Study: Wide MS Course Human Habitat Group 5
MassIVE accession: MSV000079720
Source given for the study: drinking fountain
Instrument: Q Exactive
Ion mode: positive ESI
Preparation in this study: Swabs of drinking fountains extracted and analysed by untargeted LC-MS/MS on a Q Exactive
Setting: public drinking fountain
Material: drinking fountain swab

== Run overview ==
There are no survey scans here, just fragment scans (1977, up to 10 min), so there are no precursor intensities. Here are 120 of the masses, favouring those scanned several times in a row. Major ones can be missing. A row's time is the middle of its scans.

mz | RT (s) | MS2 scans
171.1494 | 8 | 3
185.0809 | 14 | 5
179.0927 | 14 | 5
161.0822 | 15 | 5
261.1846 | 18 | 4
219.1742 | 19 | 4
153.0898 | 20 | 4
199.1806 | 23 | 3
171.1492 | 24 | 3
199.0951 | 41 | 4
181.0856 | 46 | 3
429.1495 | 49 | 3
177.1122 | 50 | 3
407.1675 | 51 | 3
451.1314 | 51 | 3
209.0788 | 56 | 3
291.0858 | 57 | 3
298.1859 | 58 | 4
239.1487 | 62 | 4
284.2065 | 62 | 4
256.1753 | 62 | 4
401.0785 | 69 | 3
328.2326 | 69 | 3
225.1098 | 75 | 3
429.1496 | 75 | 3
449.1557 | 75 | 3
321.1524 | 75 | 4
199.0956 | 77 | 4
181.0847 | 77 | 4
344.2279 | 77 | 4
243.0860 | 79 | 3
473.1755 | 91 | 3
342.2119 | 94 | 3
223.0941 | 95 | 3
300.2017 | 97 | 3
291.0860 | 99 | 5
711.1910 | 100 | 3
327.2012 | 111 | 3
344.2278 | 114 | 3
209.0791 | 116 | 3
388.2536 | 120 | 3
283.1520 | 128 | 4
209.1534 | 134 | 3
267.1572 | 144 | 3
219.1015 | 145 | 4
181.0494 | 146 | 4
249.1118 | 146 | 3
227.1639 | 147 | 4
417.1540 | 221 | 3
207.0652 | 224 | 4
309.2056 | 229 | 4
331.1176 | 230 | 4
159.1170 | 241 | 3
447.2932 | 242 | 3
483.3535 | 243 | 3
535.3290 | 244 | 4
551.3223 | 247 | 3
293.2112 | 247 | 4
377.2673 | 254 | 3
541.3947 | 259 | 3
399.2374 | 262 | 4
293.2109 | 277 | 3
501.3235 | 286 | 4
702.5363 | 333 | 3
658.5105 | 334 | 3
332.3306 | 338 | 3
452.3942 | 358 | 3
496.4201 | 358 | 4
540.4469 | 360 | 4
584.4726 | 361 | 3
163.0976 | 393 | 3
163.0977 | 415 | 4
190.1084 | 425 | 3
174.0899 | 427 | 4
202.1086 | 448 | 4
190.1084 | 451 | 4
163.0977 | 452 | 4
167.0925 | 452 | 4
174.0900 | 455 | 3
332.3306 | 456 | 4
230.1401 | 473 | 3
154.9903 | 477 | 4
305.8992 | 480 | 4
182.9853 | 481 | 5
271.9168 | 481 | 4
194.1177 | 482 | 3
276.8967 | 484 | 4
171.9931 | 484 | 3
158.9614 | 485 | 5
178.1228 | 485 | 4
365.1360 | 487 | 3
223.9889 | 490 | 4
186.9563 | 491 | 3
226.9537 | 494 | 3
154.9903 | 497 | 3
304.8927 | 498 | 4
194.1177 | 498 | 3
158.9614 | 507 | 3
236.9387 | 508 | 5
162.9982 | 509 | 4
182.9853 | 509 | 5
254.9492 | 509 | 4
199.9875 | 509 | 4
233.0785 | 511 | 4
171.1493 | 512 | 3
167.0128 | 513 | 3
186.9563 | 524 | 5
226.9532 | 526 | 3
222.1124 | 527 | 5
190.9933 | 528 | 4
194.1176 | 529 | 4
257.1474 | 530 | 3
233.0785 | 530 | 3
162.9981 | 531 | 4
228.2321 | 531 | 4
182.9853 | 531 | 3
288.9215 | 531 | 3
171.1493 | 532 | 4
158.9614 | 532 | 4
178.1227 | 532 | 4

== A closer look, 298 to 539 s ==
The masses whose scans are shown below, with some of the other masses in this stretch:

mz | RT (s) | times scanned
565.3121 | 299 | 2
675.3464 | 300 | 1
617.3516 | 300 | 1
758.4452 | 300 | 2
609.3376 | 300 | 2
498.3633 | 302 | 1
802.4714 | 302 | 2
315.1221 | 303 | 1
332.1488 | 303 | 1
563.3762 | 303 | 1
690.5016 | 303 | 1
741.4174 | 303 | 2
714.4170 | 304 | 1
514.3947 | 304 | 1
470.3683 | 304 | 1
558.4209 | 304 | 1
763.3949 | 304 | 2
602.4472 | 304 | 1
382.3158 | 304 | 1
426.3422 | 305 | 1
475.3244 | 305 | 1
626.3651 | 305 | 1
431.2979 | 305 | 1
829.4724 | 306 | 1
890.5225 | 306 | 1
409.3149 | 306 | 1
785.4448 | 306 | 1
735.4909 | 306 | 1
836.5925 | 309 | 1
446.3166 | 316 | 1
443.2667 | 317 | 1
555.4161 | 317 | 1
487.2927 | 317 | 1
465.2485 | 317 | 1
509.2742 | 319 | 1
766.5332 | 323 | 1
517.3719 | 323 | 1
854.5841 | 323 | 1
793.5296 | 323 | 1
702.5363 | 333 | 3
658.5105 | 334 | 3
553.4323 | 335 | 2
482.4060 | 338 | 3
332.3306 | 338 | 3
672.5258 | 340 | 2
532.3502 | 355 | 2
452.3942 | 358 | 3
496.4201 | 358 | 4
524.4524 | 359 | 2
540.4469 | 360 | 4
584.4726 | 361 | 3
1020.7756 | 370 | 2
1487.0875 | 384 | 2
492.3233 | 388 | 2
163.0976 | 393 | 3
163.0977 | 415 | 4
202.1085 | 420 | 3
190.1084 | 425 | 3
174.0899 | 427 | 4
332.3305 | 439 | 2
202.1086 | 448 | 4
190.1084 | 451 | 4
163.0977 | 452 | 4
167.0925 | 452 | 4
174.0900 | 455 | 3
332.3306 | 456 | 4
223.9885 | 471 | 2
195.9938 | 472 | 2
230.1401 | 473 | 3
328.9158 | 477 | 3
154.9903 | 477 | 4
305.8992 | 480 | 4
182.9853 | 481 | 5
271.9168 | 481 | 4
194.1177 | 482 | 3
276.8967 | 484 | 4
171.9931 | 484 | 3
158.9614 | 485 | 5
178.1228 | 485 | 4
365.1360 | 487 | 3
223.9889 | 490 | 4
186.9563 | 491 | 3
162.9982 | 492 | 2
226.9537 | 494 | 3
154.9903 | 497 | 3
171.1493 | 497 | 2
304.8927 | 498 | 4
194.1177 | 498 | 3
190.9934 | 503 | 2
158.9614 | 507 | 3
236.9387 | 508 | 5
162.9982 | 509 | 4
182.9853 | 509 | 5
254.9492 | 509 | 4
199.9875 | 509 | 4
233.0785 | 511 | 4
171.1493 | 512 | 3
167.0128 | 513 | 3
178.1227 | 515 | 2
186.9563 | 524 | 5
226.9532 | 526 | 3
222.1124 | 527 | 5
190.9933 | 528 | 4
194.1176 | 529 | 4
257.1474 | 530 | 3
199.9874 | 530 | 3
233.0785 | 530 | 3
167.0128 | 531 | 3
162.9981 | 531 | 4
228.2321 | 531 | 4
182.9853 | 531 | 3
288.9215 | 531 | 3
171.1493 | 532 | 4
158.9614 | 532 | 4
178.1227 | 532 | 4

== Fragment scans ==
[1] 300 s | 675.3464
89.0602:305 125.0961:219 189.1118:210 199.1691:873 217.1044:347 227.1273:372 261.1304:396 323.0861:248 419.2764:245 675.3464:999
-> Ion formula probably C31H57NaO12P+. Another ion of the same compound would help confirm this. Confidence 0.50.
Assigned peaks:
- 89.0602 C4H9O2+
- 125.0961 C8H13O+
- 189.1118 C9H17O4+
- 199.1691 C12H23O2+
- 217.1044 C8H18NaO5+
- 227.1273 C12H19O4+
- 261.1304 C10H22NaO6+
- 419.2764 C23H40NaO5+
- 675.3464 precursor

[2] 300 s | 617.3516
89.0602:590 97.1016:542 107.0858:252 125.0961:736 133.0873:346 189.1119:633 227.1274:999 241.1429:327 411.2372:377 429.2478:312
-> Ion formula probably C31H53O12+.
Assigned peaks:
- 89.0602 C4H9O2+
- 97.1016 C7H13+
- 107.0858 C8H11+
- 125.0961 C8H13O+
- 189.1119 C9H17O4+
- 227.1274 C12H19O4+
- 241.1429 C13H21O4+
- 411.2372 C22H35O7+
- 429.2478 C22H37O8+

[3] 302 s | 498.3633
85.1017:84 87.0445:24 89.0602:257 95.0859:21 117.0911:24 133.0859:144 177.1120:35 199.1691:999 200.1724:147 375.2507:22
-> Likely CCCCCCCCCC(=O)OCCOCCOCCOCCOCCOCCOCCO (C24H48O9, [M+NH4]+). Confidence 0.71. Class: Fatty Acyls.
Assigned peaks:
- 85.1017 C6H13+
- 89.0602 C4H9O2+
- 199.1691 C12H23O2+
Chance of each structure for C24H48O9 [M+NH4]+:
- CCCCCCCCCC(=O)OCCOCCOCCOCCOCCOCCOCCO 71%
- none of these 29%

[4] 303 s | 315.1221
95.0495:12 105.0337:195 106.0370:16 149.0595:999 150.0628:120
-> Likely Diethylene glycol dibenzoate, O=C(OCCOCCOC(=O)c1ccccc1)c1ccccc1 or a close isomer (C18H18O5, [M+H]+). Confidence 0.89.
Assigned peaks:
- 105.0337 C7H5O+
- 149.0595 C9H9O2+
Chance of each structure for C18H18O5 [M+H]+:
- Diethylene glycol dibenzoate, O=C(OCCOCCOC(=O)c1ccccc1)c1ccccc1 42%
- none of these 58%

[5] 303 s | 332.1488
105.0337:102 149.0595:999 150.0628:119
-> Likely Diethylene glycol dibenzoate, O=C(OCCOCCOC(=O)c1ccccc1)c1ccccc1 (C18H18O5, [M+NH4]+). Confidence 0.86.
Assigned peaks:
- 105.0337 C7H5O+ benzoyl
- 149.0595 C9H9O2+
Chance of each structure for C18H18O5 [M+NH4]+:
- Diethylene glycol dibenzoate, O=C(OCCOCCOC(=O)c1ccccc1)c1ccccc1 86%
- none of these 14%

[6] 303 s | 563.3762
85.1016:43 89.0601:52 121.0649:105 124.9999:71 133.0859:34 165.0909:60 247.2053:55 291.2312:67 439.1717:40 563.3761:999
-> [M+Na]+ of C27H56O10; best candidate, uncertain: CCCCCCCCCOCCOCCOCCOCCOCCOCCOCCOCCOCCO. Confidence 0.64. Class: Organooxygen compounds. Another ion of the same compound would help confirm this.
Assigned peaks:
- 85.1016 C6H13+
- 89.0601 C4H9O2+
- 121.0649 C8H9O+
- 165.0909 C10H13O2+
- 247.2053 C17H27O+
- 291.2312 C19H31O2+
- 563.3761 precursor

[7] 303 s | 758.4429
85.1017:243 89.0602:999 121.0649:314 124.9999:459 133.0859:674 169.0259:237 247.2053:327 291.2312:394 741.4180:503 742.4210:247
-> Tentatively CCCCCCCCCc1ccc(OCCOCCOCCOCCOCCOCCOCCOCCOCCOCCOP(=O)(O)O)cc1 or a related isomer (C35H65O14P, [M+NH4]+). Confidence 0.51.
Assigned peaks:
- 85.1017 C6H13+
- 89.0602 C4H9O2+
- 121.0649 C8H9O+
- 124.9999 C2H6O4P+
- 169.0259 C4H10O5P+
- 247.2053 C17H27O+
- 291.2312 C19H31O2+
- 741.4180 C35H66O14P+ loss of NH3
Chance of each structure for C35H65O14P [M+NH4]+:
- CCCCCCCCCc1ccc(OCCOCCOCCOCCOCCOCCOCCOCCOCCOCCOP(=O)(O)O)cc1 34%
- CCCCCCCCCc1ccccc1OCCOCCOCCOCCOCCOCCOCCOCCOCCOCCOP(=O)(O)O 15%
- none of these 51%

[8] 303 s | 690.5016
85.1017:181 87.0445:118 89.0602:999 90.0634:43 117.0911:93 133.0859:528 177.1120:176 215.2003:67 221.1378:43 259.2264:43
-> Ion formula probably C33H72NO13+. Another ion of the same compound would help confirm this. Confidence 0.58.
Assigned peaks:
- 85.1017 C6H13+
- 87.0445 C4H7O2+
- 89.0602 C4H9O2+
- 117.0911 C6H13O2+
- 215.2003 C13H27O2+
- 221.1378 C10H21O5+
- 259.2264 C15H31O3+

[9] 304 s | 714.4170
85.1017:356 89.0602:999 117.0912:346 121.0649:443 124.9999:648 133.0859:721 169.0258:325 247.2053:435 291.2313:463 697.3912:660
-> Ion formula probably C33H65NO13P+. Confidence 0.56.
Assigned peaks:
- 85.1017 C6H13+
- 89.0602 C4H9O2+
- 117.0912 C6H13O2+
- 121.0649 C8H9O+
- 124.9999 C2H6O4P+
- 169.0258 C4H10O5P+
- 247.2053 C17H27O+
- 291.2313 C19H31O2+
- 697.3912 C33H62O13P+ loss of NH3
Chance of each structure for C33H61O13P [M+NH4]+:
- CCCCCCCCCc1ccc(OCCOCCOCCOCCOCCOCCOCCOCCOCCOP(=O)(O)O)cc1 30%
- CCCCCCCCCc1ccccc1OCCOCCOCCOCCOCCOCCOCCOCCOCCOP(=O)(O)O 7%
- none of these 63%

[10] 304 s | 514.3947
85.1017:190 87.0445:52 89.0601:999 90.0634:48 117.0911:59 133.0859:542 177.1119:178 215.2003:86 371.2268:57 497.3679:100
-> [M+NH4]+ of C25H52O9; best candidate, uncertain: CCCCCCCCCOCCOCCOCCOCCOCCOCCOCCOCCO. Confidence 0.65.
Assigned peaks:
- 85.1017 C6H13+
- 87.0445 C4H7O2+
- 89.0601 C4H9O2+
- 117.0911 C6H13O2+
- 215.2003 C13H27O2+
- 371.2268 C16H35O9+
- 497.3679 C25H53O9+ loss of NH3
Chance of each structure for C25H52O9 [M+NH4]+:
- CCCCCCCCCOCCOCCOCCOCCOCCOCCOCCOCCO 65%
- none of these 35%

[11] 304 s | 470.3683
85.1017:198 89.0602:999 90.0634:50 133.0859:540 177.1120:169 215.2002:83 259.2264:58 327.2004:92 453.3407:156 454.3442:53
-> [M+NH4]+ of C23H48O8; best candidate, uncertain: CCCCCCCCCOCCOCCOCCOCCOCCOCCOCCO. Confidence 0.62. Class: Organooxygen compounds.
Assigned peaks:
- 85.1017 C6H13+
- 89.0602 C4H9O2+
- 215.2002 C13H27O2+
- 327.2004 C14H31O8+
- 453.3407 C23H49O8+ loss of NH3
Chance of each structure for C23H48O8 [M+NH4]+:
- CCCCCCCCCOCCOCCOCCOCCOCCOCCOCCO 62%
- none of these 38%

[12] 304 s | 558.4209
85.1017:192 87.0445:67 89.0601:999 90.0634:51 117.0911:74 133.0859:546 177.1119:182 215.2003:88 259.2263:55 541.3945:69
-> Comes out with scan 6, and together they fit one molecule, C27H56O10, as [M+Na]+ there and [M+NH4]+ here. [M+NH4]+ of C27H56O10; best candidate, uncertain: CCCCCCCCCOCCOCCOCCOCCOCCOCCOCCOCCOCCO. Confidence 0.70. Class: Organooxygen compounds.
Assigned peaks:
- 85.1017 C6H13+
- 87.0445 C4H7O2+
- 89.0601 C4H9O2+
- 117.0911 C6H13O2+
- 215.2003 C13H27O2+
- 259.2263 C15H31O3+
- 541.3945 C27H57O10+ loss of NH3
Chance of each structure for C27H56O10 [M+NH4]+:
- CCCCCCCCCOCCOCCOCCOCCOCCOCCOCCOCCOCCO 70%
- none of these 30%

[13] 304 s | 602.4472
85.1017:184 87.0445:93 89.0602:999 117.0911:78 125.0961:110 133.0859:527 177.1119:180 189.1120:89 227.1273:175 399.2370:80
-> Ion C29H64NO11+, likely [M+NH4]+ of C29H60O11; structure open. Confidence 0.99. Class: Organooxygen compounds.
Assigned peaks:
- 85.1017 C6H13+
- 87.0445 C4H7O2+
- 89.0602 C4H9O2+
- 117.0911 C6H13O2+
- 125.0961 C8H13O+
- 189.1120 C9H17O4+
- 227.1273 C12H19O4+
Chance of each structure for C29H60O11 [M+NH4]+:
- CCCCCCCCCOCCOCCOCCOCCOCCOCCOCCOCCOCCOCCO 49%
- none of these 51%

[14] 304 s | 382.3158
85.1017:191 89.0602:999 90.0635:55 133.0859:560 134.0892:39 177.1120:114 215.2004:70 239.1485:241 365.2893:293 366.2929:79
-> Ion C19H44NO6+, likely [M+NH4]+ of C19H40O6; structure open. Confidence 0.99. Class: Organooxygen compounds.
Assigned peaks:
- 85.1017 C6H13+
- 89.0602 C4H9O2+
- 239.1485 C10H23O6+
- 365.2893 C19H41O6+ loss of NH3

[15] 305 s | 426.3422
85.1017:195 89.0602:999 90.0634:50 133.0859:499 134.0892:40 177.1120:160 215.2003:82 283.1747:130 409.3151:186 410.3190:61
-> [M+NH4]+ of C21H44O7; best candidate, uncertain: CCCCCCCCCOCCOCCOCCOCCOCCOCCO. Confidence 0.66. Class: Organooxygen compounds.
Assigned peaks:
- 85.1017 C6H13+
- 89.0602 C4H9O2+
- 215.2003 C13H27O2+
- 283.1747 C12H27O7+
- 409.3151 C21H45O7+ loss of NH3
Chance of each structure for C21H44O7 [M+NH4]+:
- CCCCCCCCCOCCOCCOCCOCCOCCOCCO 66%
- none of these 34%

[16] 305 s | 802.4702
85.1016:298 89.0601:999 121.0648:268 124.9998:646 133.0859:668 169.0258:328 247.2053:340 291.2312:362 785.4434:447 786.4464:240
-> Neutral losses: NH3 to 785.4434. Low-mass fragments fit 121.0648 C8H9O+, 89.0601 C4H9O2+, 85.1016 C6H13+. Often a marker: 89.0601 (polyethylene glycol unit); isomers are possible.

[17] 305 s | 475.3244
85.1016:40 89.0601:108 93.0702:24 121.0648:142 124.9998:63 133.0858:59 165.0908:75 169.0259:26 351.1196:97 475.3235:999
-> Appears at about the same time as scan 11, and together they fit one molecule, C23H48O8, as [M+NH4]+ there and [M+Na]+ here. The ion is then C23H48NaO8+.
Assigned peaks:
- 85.1016 C6H13+
- 89.0601 C4H9O2+
- 93.0702 C7H9+
- 121.0648 C8H9O+
- 165.0908 C10H13O2+
- 475.3235 precursor

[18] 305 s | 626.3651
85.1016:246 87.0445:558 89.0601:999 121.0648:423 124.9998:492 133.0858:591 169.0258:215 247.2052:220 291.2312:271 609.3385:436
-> Neutral losses: NH3 to 609.3385. Low-mass fragments fit 121.0648 C8H9O+, 89.0601 C4H9O2+, 87.0445 C4H7O2+, 85.1016 C6H13+. Often a marker: 89.0601 (polyethylene glycol unit); isomers are possible. Tentative formulas, best first: C29H57NO11P+, score 0.19; C34H53NNaO8+, score 0.12.

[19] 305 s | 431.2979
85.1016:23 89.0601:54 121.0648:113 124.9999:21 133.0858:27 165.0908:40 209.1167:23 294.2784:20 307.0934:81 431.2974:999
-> Appears at about the same time as scan 15, and together they fit one molecule, C21H44O7, as [M+NH4]+ there and [M+Na]+ here. That would make the ion C21H44NaO7+.
Assigned peaks:
- 85.1016 C6H13+
- 89.0601 C4H9O2+
- 121.0648 C8H9O+
- 165.0908 C10H13O2+
- 209.1167 C12H17O3+
- 431.2974 precursor

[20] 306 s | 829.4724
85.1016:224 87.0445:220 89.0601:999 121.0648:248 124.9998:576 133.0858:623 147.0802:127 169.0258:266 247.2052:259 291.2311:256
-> Low-mass fragments fit 121.0648 C8H9O+, 89.0601 C4H9O2+, 87.0445 C4H7O2+, 85.1016 C6H13+. Often a marker: 89.0601 (polyethylene glycol unit); isomers are possible.

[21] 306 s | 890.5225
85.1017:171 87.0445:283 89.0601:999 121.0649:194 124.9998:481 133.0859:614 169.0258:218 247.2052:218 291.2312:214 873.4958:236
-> Neutral losses: NH3 to 873.4958. Low-mass fragments fit 121.0649 C8H9O+, 89.0601 C4H9O2+, 87.0445 C4H7O2+, 85.1017 C6H13+. Often a marker: 89.0601 (polyethylene glycol unit); isomers are possible.

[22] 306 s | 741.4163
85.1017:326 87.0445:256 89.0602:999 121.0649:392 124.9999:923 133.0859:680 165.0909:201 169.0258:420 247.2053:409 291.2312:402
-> Elutes with scan 7, and together they fit one molecule, C35H65O14P, as [M+NH4]+ there and [M+H]+ here. The ion is then C35H66O14P+.
Assigned peaks:
- 85.1017 C6H13+
- 87.0445 C4H7O2+
- 89.0602 C4H9O2+
- 121.0649 C8H9O+
- 124.9999 C2H6O4P+
- 165.0909 C10H13O2+
- 169.0258 C4H10O5P+
- 247.2053 C17H27O+
- 291.2312 C19H31O2+
Chance of each structure for C35H65O14P [M+H]+:
- CCCCCCCCCc1ccc(OCCOCCOCCOCCOCCOCCOCCOCCOCCOCCOP(=O)(O)O)cc1 47%
- CCCCCCCCCc1ccccc1OCCOCCOCCOCCOCCOCCOCCOCCOCCOCCOP(=O)(O)O 5%
- none of these 48%

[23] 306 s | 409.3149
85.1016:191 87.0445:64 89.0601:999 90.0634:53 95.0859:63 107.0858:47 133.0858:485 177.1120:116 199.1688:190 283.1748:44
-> Appears at about the same time as scan 15, and together they fit one molecule, C21H44O7, as [M+NH4]+ there and [M+H]+ here. That would make the ion C21H45O7+.
Assigned peaks:
- 85.1016 C6H13+
- 87.0445 C4H7O2+
- 89.0601 C4H9O2+
- 95.0859 C7H11+
- 107.0858 C8H11+
- 199.1688 C12H23O2+
- 283.1748 C12H27O7+
Chance of each structure for C21H44O7 [M+H]+:
- CCCCCCCCCOCCOCCOCCOCCOCCOCCO 49%
- none of these 51%

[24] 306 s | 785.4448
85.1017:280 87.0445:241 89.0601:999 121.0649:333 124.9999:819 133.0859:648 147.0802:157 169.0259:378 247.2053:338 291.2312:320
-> Low-mass fragments fit 121.0649 C8H9O+, 89.0601 C4H9O2+, 87.0445 C4H7O2+, 85.1017 C6H13+. Often a marker: 89.0601 (polyethylene glycol unit); isomers are possible.

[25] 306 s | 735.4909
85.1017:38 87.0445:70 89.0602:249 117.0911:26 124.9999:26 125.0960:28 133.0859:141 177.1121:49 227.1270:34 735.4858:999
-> Low-mass fragments fit 125.0960 C8H13O+, 117.0911 C6H13O2+, 89.0602 C4H9O2+, 87.0445 C4H7O2+, 85.1017 C6H13+. Often a marker: 89.0602 (polyethylene glycol unit); isomers are possible. Tentative formulas, best first: C38H71O13+, score 0.14.

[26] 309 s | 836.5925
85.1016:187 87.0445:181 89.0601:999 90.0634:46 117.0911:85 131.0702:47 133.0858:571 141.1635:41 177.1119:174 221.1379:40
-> Ion C40H86NO16+, likely [M+NH4]+ of C40H82O16; structure open. Confidence 0.99. Class: Organooxygen compounds.
Assigned peaks:
- 85.1016 C6H13+
- 87.0445 C4H7O2+
- 89.0601 C4H9O2+
- 117.0911 C6H13O2+
- 131.0702 C6H11O3+
- 141.1635 C10H21+
- 221.1379 C10H21O5+
Chance of each structure for C40H82O16 [M+NH4]+:
- CCCCCCCCCCOCCOCCOCCOCCOCCOCCOCCOCCOCCOCCOCCOCCOCCOCCOCCO 43%
- none of these 57%

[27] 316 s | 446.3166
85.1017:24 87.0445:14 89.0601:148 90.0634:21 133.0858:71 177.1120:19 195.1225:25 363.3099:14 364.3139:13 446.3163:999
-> Low-mass fragments fit 89.0601 C4H9O2+, 87.0445 C4H7O2+, 85.1017 C6H13+. Often a marker: 89.0601 (polyethylene glycol unit); isomers are possible.

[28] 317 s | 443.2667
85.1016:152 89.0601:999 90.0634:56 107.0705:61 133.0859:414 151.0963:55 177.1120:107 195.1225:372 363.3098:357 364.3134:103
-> Likely CCCCCCCCCCCCOCCOCCOCCOCCOS(=O)(=O)O or a close isomer (C20H42O8S, [M+H]+). Confidence 0.73. Class: Organic sulfuric acids and derivatives.
Assigned peaks:
- 85.1016 C6H13+
- 89.0601 C4H9O2+
- 107.0705 C4H11O3+
- 151.0963 C6H15O4+
- 195.1225 C8H19O5+
- 363.3098 C20H43O5+ loss of SO3

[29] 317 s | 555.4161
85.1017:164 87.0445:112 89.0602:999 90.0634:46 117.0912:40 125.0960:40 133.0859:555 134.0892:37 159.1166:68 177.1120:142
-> Low-mass fragments fit 159.1166 C12H15+, 89.0602 C4H9O2+, 87.0445 C4H7O2+, 85.1017 C6H13+. Often a marker: 89.0602 (polyethylene glycol unit); isomers are possible.

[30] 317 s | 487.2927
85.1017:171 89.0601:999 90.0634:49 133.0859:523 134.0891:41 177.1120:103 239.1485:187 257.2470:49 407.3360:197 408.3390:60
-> Tentatively C12-alkyl-5-ethoxy-sulfate, CCCCCCCCCCCCOCCOCCOCCOCCOCCOS(=O)(=O)O or a related isomer (C22H46O9S, [M+H]+). Confidence 0.62.
Assigned peaks:
- 85.1017 C6H13+
- 89.0601 C4H9O2+
- 239.1485 C10H23O6+
- 257.2470 C16H33O2+
- 407.3360 C22H47O6+ loss of SO3

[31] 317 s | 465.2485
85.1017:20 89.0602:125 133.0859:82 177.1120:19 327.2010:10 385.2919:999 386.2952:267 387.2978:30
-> Elutes with scan 28, and together they fit one molecule, C20H42O8S, as [M+H]+ there and [M+Na]+ here. So this ion is probably C20H42NaO8S+.
Assigned peaks:
- 89.0602 C4H9O2+
- 385.2919 C20H42NaO5+ loss of SO3
Chance of each structure for C20H42O8S [M+Na]+:
- CCCCCCCCCCCCOCCOCCOCCOCCOS(=O)(=O)O 23%
- none of these 77%

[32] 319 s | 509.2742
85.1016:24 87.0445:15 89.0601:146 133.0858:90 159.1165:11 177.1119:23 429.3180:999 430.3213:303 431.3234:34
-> Comes out with scan 30, and the two masses fit one molecule, C22H46O9S, as [M+H]+ there and [M+Na]+ here. Tentatively C12-alkyl-5-ethoxy-sulfate, CCCCCCCCCCCCOCCOCCOCCOCCOCCOS(=O)(=O)O or a related isomer (C22H46O9S, [M+Na]+). Confidence 0.67.
Assigned peaks:
- 89.0601 C4H9O2+
- 429.3180 C22H46NaO6+ loss of SO3

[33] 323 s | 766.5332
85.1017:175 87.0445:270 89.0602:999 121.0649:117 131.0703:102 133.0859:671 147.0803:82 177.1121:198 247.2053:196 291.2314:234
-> Tentatively CCCCCCCCCc1ccc(OCCOCCOCCOCCOCCOCCOCCOCCOCCOCCOCCOCCO)cc1 or a related isomer (C39H72O13, [M+NH4]+). Confidence 0.52.
Assigned peaks:
- 85.1017 C6H13+
- 87.0445 C4H7O2+
- 89.0602 C4H9O2+
- 121.0649 C8H9O+
- 131.0703 C6H11O3+
- 147.0803 C10H11O+
- 247.2053 C17H27O+
- 291.2314 C19H31O2+
Chance of each structure for C39H72O13 [M+NH4]+:
- CCCCCCCCCc1ccc(OCCOCCOCCOCCOCCOCCOCCOCCOCCOCCOCCOCCO)cc1 33%
- CCCCCCC(C)(C)c1ccc(OCCOCCOCCOCCOCCOCCOCCOCCOCCOCCOCCOCCO)cc1 4%
- none of these 63%

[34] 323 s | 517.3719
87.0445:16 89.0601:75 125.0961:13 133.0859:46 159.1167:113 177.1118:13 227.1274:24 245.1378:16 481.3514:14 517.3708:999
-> Ion C26H54NaO8+, likely [M+Na]+ of C26H54O8; structure open. Confidence 0.90. Class: Organooxygen compounds. Another ion of the same compound would help confirm this.
Assigned peaks:
- 87.0445 C4H7O2+
- 89.0601 C4H9O2+
- 125.0961 C8H13O+
- 159.1167 C12H15+
- 227.1274 C12H19O4+
- 245.1378 C12H21O5+
- 517.3708 precursor

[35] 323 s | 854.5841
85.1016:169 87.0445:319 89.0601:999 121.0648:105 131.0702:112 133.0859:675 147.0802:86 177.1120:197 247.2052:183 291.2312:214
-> Tentatively CCCCCCCCCc1ccc(OCCOCCOCCOCCOCCOCCOCCOCCOCCOCCOCCOCCOCCOCCO)cc1 or a related isomer (C43H80O15, [M+NH4]+). Confidence 0.52. Class: Phenol ethers.
Assigned peaks:
- 85.1016 C6H13+
- 87.0445 C4H7O2+
- 89.0601 C4H9O2+
- 121.0648 C8H9O+
- 131.0702 C6H11O3+
- 147.0802 C10H11O+
- 247.2052 C17H27O+
- 291.2312 C19H31O2+
Chance of each structure for C43H80O15 [M+NH4]+:
- CCCCCCCCCc1ccc(OCCOCCOCCOCCOCCOCCOCCOCCOCCOCCOCCOCCOCCOCCO)cc1 33%
- CCC(C)CCC(CC)c1ccc(OCCOCCOCCOCCOCCOCCOCCOCCOCCOCCOCCOCCOCCOCCO)cc1 6%
- CCCCCCC(C)(C)c1ccc(OCCOCCOCCOCCOCCOCCOCCOCCOCCOCCOCCOCCOCCOCCO)cc1 4%
- none of these 57%

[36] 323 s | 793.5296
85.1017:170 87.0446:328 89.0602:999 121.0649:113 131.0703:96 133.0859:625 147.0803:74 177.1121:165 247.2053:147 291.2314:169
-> Tentatively CCCCCCCCCc1ccc(OCCOCCOCCOCCOCCOCCOCCOCCOCCOCCOCCOCCOCCO)cc1 or a related isomer (C41H76O14, [M+H]+). Confidence 0.52.
Assigned peaks:
- 85.1017 C6H13+
- 87.0446 C4H7O2+
- 89.0602 C4H9O2+
- 121.0649 C8H9O+
- 131.0703 C6H11O3+
- 147.0803 C10H11O+
- 247.2053 C17H27O+
- 291.2314 C19H31O2+
Chance of each structure for C41H76O14 [M+H]+:
- CCCCCCCCCc1ccc(OCCOCCOCCOCCOCCOCCOCCOCCOCCOCCOCCOCCOCCO)cc1 31%
- CCC(C)CCC(CC)c1ccc(OCCOCCOCCOCCOCCOCCOCCOCCOCCOCCOCCOCCOCCO)cc1 5%
- CCCCCCC(C)(C)c1ccc(OCCOCCOCCOCCOCCOCCOCCOCCOCCOCCOCCOCCOCCO)cc1 3%
- none of these 61%

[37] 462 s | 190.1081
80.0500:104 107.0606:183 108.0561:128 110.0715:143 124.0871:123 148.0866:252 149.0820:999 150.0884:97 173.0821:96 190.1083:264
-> Composition C9H12N5+; not identified further. Confidence 0.97.
Assigned peaks:
- 80.0500 C5H6N+
- 107.0606 C6H7N2+ loss of C3H5N3
- 108.0561 C5H6N3+ loss of C4H6N2
- 110.0715 C5H8N3+ loss of C4H4N2
- 124.0871 C6H10N3+ loss of C3H2N2
- 148.0866 C8H10N3+ loss of CH2N2
- 149.0820 C7H9N4+ loss of C2H3N
- 173.0821 C9H9N4+ loss of NH3
- 190.1083 precursor

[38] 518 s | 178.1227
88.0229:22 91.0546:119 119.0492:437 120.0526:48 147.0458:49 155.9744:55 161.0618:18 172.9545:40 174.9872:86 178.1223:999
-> Composition C11H16NO+; not identified further. Confidence 1.00.
Assigned peaks:
- 91.0546 C7H7+ loss of C4H9NO
- 119.0492 C8H7O+ loss of C3H9N
- 178.1223 precursor

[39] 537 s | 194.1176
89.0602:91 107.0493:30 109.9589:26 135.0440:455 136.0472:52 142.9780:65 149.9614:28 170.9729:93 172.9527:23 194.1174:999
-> Composition C11H16NO2+; not identified further. Confidence 0.99.
Assigned peaks:
- 107.0493 C7H7O+ loss of C4H9NO
- 135.0440 C8H7O2+ loss of C3H9N
- 194.1174 precursor

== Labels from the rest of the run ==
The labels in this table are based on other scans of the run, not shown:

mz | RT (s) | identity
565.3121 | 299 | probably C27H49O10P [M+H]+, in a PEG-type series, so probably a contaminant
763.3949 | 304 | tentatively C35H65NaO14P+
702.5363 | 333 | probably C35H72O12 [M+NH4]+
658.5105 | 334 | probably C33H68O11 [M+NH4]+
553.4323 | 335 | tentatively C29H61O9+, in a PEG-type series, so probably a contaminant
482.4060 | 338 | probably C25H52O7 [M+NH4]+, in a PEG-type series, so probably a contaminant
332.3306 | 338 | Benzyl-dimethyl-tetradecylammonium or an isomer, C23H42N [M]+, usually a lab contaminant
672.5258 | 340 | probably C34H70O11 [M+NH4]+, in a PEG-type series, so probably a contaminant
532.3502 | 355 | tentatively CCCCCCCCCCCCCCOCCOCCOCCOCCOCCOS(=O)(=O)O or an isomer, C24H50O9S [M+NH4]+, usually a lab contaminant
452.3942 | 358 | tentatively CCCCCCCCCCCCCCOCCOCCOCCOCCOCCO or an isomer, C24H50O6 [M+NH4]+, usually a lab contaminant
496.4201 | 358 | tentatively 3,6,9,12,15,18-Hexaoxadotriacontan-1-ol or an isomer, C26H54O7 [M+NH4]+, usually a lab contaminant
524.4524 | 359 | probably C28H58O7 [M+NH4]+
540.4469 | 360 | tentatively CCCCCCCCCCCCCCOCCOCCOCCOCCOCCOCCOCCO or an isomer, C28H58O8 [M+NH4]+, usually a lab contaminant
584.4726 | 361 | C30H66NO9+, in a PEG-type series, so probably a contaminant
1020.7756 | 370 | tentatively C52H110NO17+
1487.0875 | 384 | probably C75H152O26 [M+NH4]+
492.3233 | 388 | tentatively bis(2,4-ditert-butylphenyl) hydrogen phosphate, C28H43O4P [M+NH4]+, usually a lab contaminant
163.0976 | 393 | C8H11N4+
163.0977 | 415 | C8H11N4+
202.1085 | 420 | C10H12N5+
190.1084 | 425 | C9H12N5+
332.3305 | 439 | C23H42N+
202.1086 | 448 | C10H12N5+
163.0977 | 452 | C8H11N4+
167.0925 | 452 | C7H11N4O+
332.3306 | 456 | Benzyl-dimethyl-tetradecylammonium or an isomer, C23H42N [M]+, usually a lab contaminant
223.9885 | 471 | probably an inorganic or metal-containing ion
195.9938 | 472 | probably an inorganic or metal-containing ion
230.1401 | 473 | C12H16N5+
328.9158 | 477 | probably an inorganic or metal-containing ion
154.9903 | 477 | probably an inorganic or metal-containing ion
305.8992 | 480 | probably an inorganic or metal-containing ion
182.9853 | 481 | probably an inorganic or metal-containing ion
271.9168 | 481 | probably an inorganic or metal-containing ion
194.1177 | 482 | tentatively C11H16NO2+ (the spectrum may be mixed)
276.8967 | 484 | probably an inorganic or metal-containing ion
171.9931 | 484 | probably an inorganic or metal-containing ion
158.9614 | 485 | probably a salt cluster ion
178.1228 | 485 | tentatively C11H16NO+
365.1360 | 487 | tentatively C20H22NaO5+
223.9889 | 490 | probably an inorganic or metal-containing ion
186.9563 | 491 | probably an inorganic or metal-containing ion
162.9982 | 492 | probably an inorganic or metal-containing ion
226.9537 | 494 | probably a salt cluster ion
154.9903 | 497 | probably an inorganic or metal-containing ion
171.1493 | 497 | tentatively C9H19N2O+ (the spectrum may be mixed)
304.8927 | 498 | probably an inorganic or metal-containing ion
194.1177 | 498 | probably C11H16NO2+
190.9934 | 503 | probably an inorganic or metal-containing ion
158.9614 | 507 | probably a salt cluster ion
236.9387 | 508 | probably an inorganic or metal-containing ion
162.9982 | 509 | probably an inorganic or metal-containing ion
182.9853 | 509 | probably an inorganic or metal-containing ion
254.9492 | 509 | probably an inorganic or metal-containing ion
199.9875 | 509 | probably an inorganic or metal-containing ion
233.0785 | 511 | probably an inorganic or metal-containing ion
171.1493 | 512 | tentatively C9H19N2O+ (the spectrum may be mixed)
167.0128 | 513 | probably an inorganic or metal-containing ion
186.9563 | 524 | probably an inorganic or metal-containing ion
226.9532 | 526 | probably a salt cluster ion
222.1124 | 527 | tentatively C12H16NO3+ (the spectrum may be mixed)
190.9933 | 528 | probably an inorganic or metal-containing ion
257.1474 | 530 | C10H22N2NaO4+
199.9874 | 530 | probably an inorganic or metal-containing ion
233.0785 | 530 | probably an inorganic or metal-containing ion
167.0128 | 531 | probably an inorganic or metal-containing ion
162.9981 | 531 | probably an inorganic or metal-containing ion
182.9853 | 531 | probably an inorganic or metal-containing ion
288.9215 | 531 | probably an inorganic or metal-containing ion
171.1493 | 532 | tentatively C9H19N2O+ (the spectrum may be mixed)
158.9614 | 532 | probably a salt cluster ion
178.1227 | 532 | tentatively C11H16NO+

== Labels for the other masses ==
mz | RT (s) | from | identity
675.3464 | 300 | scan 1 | tentatively C31H57NaO12P+
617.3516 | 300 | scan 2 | tentatively C31H53O12+
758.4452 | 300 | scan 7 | tentatively CCCCCCCCCc1ccc(OCCOCCOCCOCCOCCOCCOCCOCCOCCOCCOP(=O)(O)O)cc1 or an isomer, C35H65O14P [M+NH4]+, usually a lab contaminant
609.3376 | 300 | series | probably an ethoxylated polymer, in a series with steps of C2H4O
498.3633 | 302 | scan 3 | likely CCCCCCCCCC(=O)OCCOCCOCCOCCOCCOCCOCCO, C24H48O9 [M+NH4]+, usually a lab contaminant
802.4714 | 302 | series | probably an ethoxylated polymer, in a series with steps of C2H4O
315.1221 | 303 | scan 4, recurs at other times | likely Diethylene glycol dibenzoate or an isomer, C18H18O5 [M+H]+, usually a lab contaminant (perhaps background, or a peak's tail)
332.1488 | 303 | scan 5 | likely Diethylene glycol dibenzoate, C18H18O5 [M+NH4]+, usually a lab contaminant
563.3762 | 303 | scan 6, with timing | probably [M+Na]+ of the molecule that gives 558.4209 (tentatively CCCCCCCCCOCCOCCOCCOCCOCCOCCOCCOCCOCCO), usually a lab contaminant
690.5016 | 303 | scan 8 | tentatively C33H72NO13+, in a PEG-type series, so probably a contaminant
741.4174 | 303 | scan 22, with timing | probably [M+H]+ of the molecule that gives 758.4452 (C35H65O14P), usually a lab contaminant
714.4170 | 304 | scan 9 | tentatively C33H65NO13P+, in a PEG-type series, so probably a contaminant
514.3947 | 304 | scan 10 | tentatively CCCCCCCCCOCCOCCOCCOCCOCCOCCOCCOCCO, C25H52O9 [M+NH4]+, usually a lab contaminant
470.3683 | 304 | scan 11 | tentatively CCCCCCCCCOCCOCCOCCOCCOCCOCCOCCO, C23H48O8 [M+NH4]+, usually a lab contaminant
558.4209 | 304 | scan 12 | tentatively CCCCCCCCCOCCOCCOCCOCCOCCOCCOCCOCCOCCO, C27H56O10 [M+NH4]+, usually a lab contaminant
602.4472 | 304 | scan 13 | probably C29H60O11 [M+NH4]+, in a PEG-type series, so probably a contaminant
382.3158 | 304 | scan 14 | probably C19H40O6 [M+NH4]+, in a PEG-type series, so probably a contaminant
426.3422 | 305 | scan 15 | tentatively CCCCCCCCCOCCOCCOCCOCCOCCOCCO, C21H44O7 [M+NH4]+, usually a lab contaminant
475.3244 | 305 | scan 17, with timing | probably [M+Na]+ of the molecule that gives 470.3683 (tentatively CCCCCCCCCOCCOCCOCCOCCOCCOCCOCCO), usually a lab contaminant
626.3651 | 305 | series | probably an ethoxylated polymer, in a series with steps of C2H4O
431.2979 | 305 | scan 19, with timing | probably [M+Na]+ of the molecule that gives 426.3422 (tentatively CCCCCCCCCOCCOCCOCCOCCOCCOCCO), usually a lab contaminant
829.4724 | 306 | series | probably an ethoxylated polymer, in a series with steps of C2H4O
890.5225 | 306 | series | probably an ethoxylated polymer, in a series with steps of C2H4O
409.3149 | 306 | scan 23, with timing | probably [M+H]+ of the molecule that gives 426.3422 (tentatively CCCCCCCCCOCCOCCOCCOCCOCCOCCO), usually a lab contaminant
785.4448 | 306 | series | probably an ethoxylated polymer, in a series with steps of C2H4O
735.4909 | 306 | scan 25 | unlabelled
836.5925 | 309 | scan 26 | probably C40H82O16 [M+NH4]+, in a PEG-type series, so probably a contaminant
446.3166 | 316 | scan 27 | unlabelled
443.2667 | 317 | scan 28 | likely CCCCCCCCCCCCOCCOCCOCCOCCOS(=O)(=O)O or an isomer, C20H42O8S [M+H]+, usually a lab contaminant
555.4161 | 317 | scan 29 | unlabelled
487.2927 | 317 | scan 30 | tentatively C12-alkyl-5-ethoxy-sulfate or an isomer, C22H46O9S [M+H]+, usually a lab contaminant
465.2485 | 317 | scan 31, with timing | probably [M+Na]+ of the molecule that gives 443.2667 (likely CCCCCCCCCCCCOCCOCCOCCOCCOS(=O)(=O)O or an isomer), usually a lab contaminant
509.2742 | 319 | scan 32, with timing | probably [M+Na]+ of the molecule that gives 487.2927 (tentatively C12-alkyl-5-ethoxy-sulfate or an isomer), usually a lab contaminant
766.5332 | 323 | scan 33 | tentatively CCCCCCCCCc1ccc(OCCOCCOCCOCCOCCOCCOCCOCCOCCOCCOCCOCCO)cc1 or an isomer, C39H72O13 [M+NH4]+, usually a lab contaminant
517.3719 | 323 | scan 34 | probably C26H54O8 [M+Na]+
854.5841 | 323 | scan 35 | tentatively CCCCCCCCCc1ccc(OCCOCCOCCOCCOCCOCCOCCOCCOCCOCCOCCOCCOCCOCCO)cc1 or an isomer, C43H80O15 [M+NH4]+, usually a lab contaminant
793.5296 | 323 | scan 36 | tentatively CCCCCCCCCc1ccc(OCCOCCOCCOCCOCCOCCOCCOCCOCCOCCOCCOCCOCCO)cc1 or an isomer, C41H76O14 [M+H]+, usually a lab contaminant
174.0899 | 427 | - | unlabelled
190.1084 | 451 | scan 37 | C9H12N5+
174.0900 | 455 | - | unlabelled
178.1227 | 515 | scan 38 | C11H16NO+
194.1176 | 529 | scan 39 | C11H16NO2+
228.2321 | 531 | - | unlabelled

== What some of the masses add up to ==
- At 300 s, 2 masses probably come from one molecule, tentatively CCCCCCCCCc1ccc(OCCOCCOCCOCCOCCOCCOCCOCCOCCOCCOP(=O)(O)O)cc1 or an isomer (C35H65O14P), usually a lab contaminant: 758.4452 [M+NH4]+ and 741.4174 [M+H]+.
- At 304 s, 2 masses probably come from one molecule, tentatively CCCCCCCCCOCCOCCOCCOCCOCCOCCOCCO (C23H48O8), usually a lab contaminant: 470.3683 [M+NH4]+ and 475.3244 [M+Na]+.
- At 304 s, 2 masses probably come from one molecule, tentatively CCCCCCCCCOCCOCCOCCOCCOCCOCCOCCOCCOCCO (C27H56O10), usually a lab contaminant: 558.4209 [M+NH4]+ and 563.3762 [M+Na]+.
- At 305 s, 3 masses probably come from one molecule, tentatively CCCCCCCCCOCCOCCOCCOCCOCCOCCO (C21H44O7), usually a lab contaminant: 426.3422 [M+NH4]+, 409.3149 [M+H]+ and 431.2979 [M+Na]+.
- At 317 s, 2 masses probably come from one molecule, likely CCCCCCCCCCCCOCCOCCOCCOCCOS(=O)(=O)O or an isomer (C20H42O8S), usually a lab contaminant: 443.2667 [M+H]+ and 465.2485 [M+Na]+.
- At 317 s, 2 masses probably come from one molecule, tentatively C12-alkyl-5-ethoxy-sulfate or an isomer (C22H46O9S), usually a lab contaminant: 487.2927 [M+H]+ and 509.2742 [M+Na]+.